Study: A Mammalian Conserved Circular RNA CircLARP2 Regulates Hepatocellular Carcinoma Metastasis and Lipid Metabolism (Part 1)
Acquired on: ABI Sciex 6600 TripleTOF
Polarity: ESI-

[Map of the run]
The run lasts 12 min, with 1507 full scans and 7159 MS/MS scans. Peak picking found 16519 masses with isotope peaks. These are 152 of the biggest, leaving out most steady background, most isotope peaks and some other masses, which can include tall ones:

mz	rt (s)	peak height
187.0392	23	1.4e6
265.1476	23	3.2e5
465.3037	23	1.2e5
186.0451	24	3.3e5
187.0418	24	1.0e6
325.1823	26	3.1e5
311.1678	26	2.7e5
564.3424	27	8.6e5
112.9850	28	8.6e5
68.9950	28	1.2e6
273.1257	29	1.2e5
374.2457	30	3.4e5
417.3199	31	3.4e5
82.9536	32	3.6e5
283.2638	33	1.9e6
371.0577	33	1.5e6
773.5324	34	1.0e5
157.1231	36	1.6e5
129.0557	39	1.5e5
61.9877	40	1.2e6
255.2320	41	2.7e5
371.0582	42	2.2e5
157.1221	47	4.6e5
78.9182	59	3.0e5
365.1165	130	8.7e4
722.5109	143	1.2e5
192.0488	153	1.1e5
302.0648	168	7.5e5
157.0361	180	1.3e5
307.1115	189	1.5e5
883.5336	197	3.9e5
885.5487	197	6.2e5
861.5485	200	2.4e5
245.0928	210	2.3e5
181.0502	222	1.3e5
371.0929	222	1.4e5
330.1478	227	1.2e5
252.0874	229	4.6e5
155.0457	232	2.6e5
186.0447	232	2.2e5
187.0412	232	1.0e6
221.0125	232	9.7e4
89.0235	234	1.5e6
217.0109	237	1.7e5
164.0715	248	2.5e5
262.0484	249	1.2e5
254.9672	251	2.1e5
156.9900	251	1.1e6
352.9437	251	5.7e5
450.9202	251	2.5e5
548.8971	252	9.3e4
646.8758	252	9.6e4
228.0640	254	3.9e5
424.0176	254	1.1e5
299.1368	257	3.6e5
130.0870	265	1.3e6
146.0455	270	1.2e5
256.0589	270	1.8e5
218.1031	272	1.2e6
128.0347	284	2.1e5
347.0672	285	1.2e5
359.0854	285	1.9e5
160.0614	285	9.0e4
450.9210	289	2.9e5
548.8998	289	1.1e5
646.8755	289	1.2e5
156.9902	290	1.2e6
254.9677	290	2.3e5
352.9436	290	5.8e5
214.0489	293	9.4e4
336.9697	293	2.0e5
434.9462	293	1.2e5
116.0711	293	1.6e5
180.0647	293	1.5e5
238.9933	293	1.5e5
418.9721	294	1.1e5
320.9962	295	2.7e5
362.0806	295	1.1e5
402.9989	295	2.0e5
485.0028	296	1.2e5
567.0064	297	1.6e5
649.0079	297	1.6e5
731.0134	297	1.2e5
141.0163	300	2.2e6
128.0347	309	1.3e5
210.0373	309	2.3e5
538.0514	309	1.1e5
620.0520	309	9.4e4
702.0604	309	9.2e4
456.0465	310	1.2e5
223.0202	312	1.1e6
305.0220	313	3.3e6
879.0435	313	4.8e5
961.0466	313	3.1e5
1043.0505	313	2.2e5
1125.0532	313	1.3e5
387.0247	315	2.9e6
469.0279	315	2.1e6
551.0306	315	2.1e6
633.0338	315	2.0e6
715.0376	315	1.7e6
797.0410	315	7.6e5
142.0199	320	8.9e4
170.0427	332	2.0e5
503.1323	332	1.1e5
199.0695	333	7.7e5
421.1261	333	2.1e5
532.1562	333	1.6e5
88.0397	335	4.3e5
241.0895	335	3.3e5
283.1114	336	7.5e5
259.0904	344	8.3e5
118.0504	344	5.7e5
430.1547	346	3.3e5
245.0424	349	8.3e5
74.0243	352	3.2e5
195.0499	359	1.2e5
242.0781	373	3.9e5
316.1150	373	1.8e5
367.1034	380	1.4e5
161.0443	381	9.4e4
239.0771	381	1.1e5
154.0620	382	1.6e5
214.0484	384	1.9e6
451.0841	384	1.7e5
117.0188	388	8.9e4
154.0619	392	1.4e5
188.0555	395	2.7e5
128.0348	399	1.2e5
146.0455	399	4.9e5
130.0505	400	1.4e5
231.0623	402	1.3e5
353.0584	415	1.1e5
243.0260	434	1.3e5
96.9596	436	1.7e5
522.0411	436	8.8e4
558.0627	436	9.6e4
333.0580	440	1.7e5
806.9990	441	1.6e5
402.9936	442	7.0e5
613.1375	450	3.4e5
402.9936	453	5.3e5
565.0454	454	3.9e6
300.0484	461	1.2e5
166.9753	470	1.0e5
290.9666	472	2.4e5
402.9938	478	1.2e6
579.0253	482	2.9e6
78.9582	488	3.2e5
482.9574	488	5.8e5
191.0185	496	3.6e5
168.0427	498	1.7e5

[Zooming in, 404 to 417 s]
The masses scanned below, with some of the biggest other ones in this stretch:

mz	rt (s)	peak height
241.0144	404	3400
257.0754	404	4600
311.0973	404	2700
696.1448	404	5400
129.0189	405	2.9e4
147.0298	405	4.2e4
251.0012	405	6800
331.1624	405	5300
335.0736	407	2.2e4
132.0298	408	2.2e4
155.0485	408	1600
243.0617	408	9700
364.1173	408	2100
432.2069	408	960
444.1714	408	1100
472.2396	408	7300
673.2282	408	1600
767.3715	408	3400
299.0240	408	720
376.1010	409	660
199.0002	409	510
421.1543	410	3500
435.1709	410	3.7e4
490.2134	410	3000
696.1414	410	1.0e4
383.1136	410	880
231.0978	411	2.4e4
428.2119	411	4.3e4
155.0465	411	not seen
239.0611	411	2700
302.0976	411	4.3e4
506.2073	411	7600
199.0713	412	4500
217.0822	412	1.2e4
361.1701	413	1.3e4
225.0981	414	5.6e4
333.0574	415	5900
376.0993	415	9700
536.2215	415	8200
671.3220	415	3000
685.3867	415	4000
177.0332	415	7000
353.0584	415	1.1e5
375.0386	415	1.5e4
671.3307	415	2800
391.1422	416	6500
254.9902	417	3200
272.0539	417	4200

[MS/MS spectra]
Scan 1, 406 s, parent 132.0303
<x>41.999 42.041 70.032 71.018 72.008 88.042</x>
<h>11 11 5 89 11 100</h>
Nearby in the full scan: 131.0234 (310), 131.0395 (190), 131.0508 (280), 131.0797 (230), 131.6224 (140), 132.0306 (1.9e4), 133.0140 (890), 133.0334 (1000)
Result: Precursor loses C2H4O2 to 72.008. Composition C4H6NO4-; not identified further. This scan alone may not settle the call.

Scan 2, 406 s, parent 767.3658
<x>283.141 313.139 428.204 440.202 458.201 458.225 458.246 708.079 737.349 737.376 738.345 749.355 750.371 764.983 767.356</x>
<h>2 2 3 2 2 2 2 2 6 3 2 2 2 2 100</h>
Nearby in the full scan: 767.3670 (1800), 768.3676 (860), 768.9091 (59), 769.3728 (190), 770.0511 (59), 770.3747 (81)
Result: Precursor loses H2O to 749.355, CH2O to 737.349.

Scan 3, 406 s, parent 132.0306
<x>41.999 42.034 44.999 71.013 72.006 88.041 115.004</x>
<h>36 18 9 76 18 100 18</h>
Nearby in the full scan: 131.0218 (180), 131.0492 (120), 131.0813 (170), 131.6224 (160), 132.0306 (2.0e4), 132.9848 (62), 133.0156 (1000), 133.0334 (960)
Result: Composition C4H6NO4-; not identified further. Class: Carboxylic acids and derivatives.

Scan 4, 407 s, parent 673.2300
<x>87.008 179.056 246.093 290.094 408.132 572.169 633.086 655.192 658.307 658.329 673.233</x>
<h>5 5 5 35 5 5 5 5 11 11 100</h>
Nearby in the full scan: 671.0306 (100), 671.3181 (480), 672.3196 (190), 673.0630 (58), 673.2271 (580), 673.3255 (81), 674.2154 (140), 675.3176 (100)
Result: C25H41N2O19-; most likely C25H42N2O19 as [M-H]-. No structure assigned. This scan alone may not settle the call.
Ranked candidates for C25H42N2O19 [M-H]-: Adgggg, CC(=O)NC1C(O)CC(OC2C(O)C(CO)OC(OC3C(O)C(CO)OC(O)C3NC(C)=O)C2O)(C(=O)O)OC1C(O)C(O)CO (0.23); 3'-SLN, CC(=O)NC1C(O)OC(CO)C(OC2OC(CO)C(O)C(OC3(C(=O)O)CC(O)C(NC(C)=O)C(C(O)C(O)CO)O3)C2O)C1O (0.04); beta-Galp-(1->3)-[beta-Neup5Ac-(2->6)]-GalpNAc, CC(=O)NC1C(O)CC(OCC2OC(O)C(NC(C)=O)C(OC3OC(CO)C(O)C(O)C3O)C2O)(C(=O)O)OC1C(O)C(O)CO (0.04); none of these (0.69)

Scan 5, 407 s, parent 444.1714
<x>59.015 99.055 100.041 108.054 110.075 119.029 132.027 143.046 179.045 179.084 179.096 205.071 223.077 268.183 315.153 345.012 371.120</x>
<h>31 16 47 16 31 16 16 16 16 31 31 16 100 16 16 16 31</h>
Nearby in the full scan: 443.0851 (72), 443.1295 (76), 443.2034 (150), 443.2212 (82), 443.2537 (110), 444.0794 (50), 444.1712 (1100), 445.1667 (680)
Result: Low-mass fragments fit 100.041 C4H6NO2-, 59.015 C2H3O2-.

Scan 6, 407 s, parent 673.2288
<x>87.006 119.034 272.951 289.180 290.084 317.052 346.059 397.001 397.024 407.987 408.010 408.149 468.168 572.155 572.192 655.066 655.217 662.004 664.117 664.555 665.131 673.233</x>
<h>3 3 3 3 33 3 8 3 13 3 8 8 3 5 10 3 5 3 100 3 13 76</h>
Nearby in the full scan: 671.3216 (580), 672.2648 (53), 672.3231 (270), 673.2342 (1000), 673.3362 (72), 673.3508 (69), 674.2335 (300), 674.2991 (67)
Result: Ion formula probably C25H41N2O19-. This scan alone may not settle the call.

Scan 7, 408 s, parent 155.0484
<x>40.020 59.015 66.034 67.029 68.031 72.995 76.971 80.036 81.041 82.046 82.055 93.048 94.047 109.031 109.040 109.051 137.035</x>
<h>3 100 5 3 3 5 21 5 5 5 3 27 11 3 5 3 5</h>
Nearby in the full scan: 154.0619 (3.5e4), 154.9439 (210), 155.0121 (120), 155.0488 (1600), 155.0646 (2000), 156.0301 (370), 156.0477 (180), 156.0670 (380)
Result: Low-mass fragments fit 59.015 C2H3O2-. Candidate ion formulas, none certain: C3H11N2O3S-, score 0.64; C4H12O4P-, score 0.35. The spectrum may be mixed.

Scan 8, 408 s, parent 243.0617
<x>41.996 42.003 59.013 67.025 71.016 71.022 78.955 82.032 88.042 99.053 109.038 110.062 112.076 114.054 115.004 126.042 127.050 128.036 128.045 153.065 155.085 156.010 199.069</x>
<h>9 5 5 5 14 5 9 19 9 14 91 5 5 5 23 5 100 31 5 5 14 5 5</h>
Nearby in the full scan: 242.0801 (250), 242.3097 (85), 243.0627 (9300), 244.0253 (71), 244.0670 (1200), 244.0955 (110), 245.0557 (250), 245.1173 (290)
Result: Composition C9H11N2O6-; not identified further.

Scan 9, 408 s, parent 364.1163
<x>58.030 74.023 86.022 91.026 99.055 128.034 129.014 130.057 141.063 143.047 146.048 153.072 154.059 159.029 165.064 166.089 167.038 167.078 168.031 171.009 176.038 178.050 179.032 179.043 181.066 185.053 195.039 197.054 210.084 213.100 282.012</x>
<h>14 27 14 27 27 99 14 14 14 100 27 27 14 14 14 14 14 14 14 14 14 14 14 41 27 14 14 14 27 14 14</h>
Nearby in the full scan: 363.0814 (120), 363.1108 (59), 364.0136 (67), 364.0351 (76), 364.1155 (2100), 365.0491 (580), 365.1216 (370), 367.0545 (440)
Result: Low-mass fragments fit 74.023 C2H4NO2-, 58.030 C2H4NO-. Possible markers: 74.023 (glycinate).

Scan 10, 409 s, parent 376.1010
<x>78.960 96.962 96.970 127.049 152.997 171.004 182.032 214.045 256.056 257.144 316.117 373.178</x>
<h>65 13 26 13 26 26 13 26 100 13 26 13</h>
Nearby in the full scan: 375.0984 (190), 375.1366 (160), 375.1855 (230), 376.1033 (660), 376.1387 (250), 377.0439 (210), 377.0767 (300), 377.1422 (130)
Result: Ion formula probably C11H23NO11P-. This scan alone may not settle the call.

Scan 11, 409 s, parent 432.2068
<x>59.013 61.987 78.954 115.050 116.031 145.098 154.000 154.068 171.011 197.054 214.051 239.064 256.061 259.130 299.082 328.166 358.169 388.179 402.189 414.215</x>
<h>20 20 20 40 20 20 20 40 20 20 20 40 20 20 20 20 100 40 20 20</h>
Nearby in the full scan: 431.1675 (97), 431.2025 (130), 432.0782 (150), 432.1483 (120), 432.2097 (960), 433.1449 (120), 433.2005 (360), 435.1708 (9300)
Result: Low-mass fragments fit 115.050 C4H7N2O2-, 59.013 C2H3O2-.

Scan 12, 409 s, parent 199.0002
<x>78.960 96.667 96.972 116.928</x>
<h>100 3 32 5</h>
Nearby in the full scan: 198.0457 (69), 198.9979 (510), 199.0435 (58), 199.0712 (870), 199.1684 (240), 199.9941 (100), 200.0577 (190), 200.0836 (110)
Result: Composition C4H8O7P-; not identified further. The spectrum may be mixed.

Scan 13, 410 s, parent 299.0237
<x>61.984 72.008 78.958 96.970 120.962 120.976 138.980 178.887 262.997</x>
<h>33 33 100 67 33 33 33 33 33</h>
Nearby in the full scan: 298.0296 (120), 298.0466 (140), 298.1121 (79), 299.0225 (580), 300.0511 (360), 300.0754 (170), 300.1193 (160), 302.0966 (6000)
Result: Reads as inorganic or metal-containing ion.

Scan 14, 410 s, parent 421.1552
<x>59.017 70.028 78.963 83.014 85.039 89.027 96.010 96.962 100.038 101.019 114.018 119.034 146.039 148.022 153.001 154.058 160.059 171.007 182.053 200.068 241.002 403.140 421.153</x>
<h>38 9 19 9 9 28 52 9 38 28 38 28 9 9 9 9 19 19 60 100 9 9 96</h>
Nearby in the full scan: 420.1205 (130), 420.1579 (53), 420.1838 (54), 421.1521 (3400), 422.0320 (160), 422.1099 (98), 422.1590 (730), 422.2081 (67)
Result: Low-mass fragments fit 114.018 C4H4NO3-, 96.010 C4H2NO2-, 83.014 C4H3O2-, 70.028 C3H4NO-.

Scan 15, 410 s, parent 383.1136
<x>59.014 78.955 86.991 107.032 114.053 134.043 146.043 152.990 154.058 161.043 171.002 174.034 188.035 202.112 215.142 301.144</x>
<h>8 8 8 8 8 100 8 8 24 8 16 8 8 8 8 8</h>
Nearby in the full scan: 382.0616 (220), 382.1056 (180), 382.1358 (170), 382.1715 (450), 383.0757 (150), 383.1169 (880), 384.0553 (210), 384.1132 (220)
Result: Composition C14H19N6O5S-; not identified further. Class: 5'-deoxyribonucleosides.

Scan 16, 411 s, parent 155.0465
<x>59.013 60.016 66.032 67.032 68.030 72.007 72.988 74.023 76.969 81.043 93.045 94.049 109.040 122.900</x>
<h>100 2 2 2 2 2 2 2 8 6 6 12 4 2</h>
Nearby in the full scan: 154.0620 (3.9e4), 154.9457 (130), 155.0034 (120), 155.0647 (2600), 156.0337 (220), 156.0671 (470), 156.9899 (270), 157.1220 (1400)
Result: Low-mass fragments fit 59.013 C2H3O2-. Candidate ion formulas, none certain: C6H7N2O3-, score 0.89; C4H12O4P-, score 0.10.

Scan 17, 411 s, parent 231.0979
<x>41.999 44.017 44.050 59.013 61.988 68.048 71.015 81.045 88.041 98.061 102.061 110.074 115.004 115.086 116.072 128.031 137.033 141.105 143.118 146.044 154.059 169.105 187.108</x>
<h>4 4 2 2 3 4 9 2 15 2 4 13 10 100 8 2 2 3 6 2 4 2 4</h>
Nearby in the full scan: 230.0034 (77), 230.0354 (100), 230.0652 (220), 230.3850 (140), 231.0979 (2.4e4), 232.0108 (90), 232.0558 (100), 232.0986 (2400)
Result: C9H15N2O5-; most likely C9H16N2O5 as [M-H]-. No structure assigned. Class: Carboxylic acids and derivatives.
Ranked candidates for C9H16N2O5 [M-H]-: H-val-asp-oh, CC(C)C(N)C(=O)NC(CC(=O)O)C(=O)O (0.35); none of these (0.65)

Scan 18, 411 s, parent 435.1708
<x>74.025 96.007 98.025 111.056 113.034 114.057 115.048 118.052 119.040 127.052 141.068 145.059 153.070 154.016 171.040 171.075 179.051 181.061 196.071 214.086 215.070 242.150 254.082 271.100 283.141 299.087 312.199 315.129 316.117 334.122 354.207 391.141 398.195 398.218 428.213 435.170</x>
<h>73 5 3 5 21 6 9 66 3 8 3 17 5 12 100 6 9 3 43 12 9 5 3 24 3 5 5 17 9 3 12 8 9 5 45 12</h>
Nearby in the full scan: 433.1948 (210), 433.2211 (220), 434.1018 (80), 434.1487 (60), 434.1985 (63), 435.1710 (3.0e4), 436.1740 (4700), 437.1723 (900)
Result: C16H27N4O10-; most likely C16H28N4O10 as [M-H]-. No structure assigned.
Ranked candidates for C16H28N4O10 [M-H]-: CC(=O)NC1C(NC(=O)CC(N)C(=O)NC(C(=O)O)C(C)O)OC(CO)C(O)C1O (in silico) (0.11); none of these (0.89)

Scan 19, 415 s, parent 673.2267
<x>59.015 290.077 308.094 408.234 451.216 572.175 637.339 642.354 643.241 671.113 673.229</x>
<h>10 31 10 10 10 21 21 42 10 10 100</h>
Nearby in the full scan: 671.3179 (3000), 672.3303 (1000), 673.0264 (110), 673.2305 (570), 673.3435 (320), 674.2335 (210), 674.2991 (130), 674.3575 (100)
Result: Ion formula probably C25H41N2O19-. This scan alone may not settle the call. The spectrum may be mixed.

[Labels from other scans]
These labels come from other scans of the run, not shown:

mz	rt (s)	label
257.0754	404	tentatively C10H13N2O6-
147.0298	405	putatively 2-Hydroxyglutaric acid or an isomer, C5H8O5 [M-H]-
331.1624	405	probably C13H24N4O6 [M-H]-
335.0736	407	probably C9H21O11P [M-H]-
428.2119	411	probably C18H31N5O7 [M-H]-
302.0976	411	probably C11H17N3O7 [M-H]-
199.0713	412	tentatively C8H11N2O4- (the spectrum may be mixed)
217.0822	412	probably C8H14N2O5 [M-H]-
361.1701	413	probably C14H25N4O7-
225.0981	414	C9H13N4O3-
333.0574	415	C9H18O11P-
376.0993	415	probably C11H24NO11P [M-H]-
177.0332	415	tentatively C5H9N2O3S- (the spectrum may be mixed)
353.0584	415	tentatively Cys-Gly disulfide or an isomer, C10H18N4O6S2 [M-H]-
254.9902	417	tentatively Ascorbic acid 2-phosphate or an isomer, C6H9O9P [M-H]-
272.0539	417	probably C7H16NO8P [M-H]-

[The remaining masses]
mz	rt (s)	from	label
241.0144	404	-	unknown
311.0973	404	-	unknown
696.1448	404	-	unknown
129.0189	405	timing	probably [M-H-H2O]- of the molecule that gives 147.0298 (putatively 2-Hydroxyglutaric acid or an isomer)
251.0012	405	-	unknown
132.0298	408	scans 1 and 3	probably C4H6NO4-
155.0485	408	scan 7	unknown
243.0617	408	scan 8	C9H11N2O6-
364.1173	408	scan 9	unknown
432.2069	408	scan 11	unknown
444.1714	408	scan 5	unknown
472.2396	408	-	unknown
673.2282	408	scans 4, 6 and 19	probably C25H42N2O19 [M-H]-
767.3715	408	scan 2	unknown
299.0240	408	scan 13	probably an inorganic or metal-containing ion
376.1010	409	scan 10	tentatively C11H23NO11P-
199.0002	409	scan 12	C4H8O7P- (the spectrum may be mixed)
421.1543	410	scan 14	unknown
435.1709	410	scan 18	probably C16H28N4O10 [M-H]-
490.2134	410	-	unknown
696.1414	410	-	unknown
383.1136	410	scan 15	C14H19N6O5S-
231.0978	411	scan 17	probably C9H16N2O5 [M-H]-
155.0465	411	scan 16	unknown
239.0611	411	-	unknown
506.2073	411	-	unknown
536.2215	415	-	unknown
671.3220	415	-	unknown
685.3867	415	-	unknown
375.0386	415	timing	probably [M+Na-2H]- of the molecule that gives 353.0584 (tentatively Cys-Gly disulfide or an isomer)
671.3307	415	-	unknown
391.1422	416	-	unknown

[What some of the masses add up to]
- At 405 s, 2 masses probably come from one molecule, putatively 2-Hydroxyglutaric acid or an isomer (C5H8O5): 147.0298 [M-H]- and 129.0189 [M-H-H2O]-.
- At 415 s, 2 masses probably come from one molecule, tentatively Cys-Gly disulfide or an isomer (C10H18N4O6S2): 353.0584 [M-H]- and 375.0386 [M+Na-2H]-.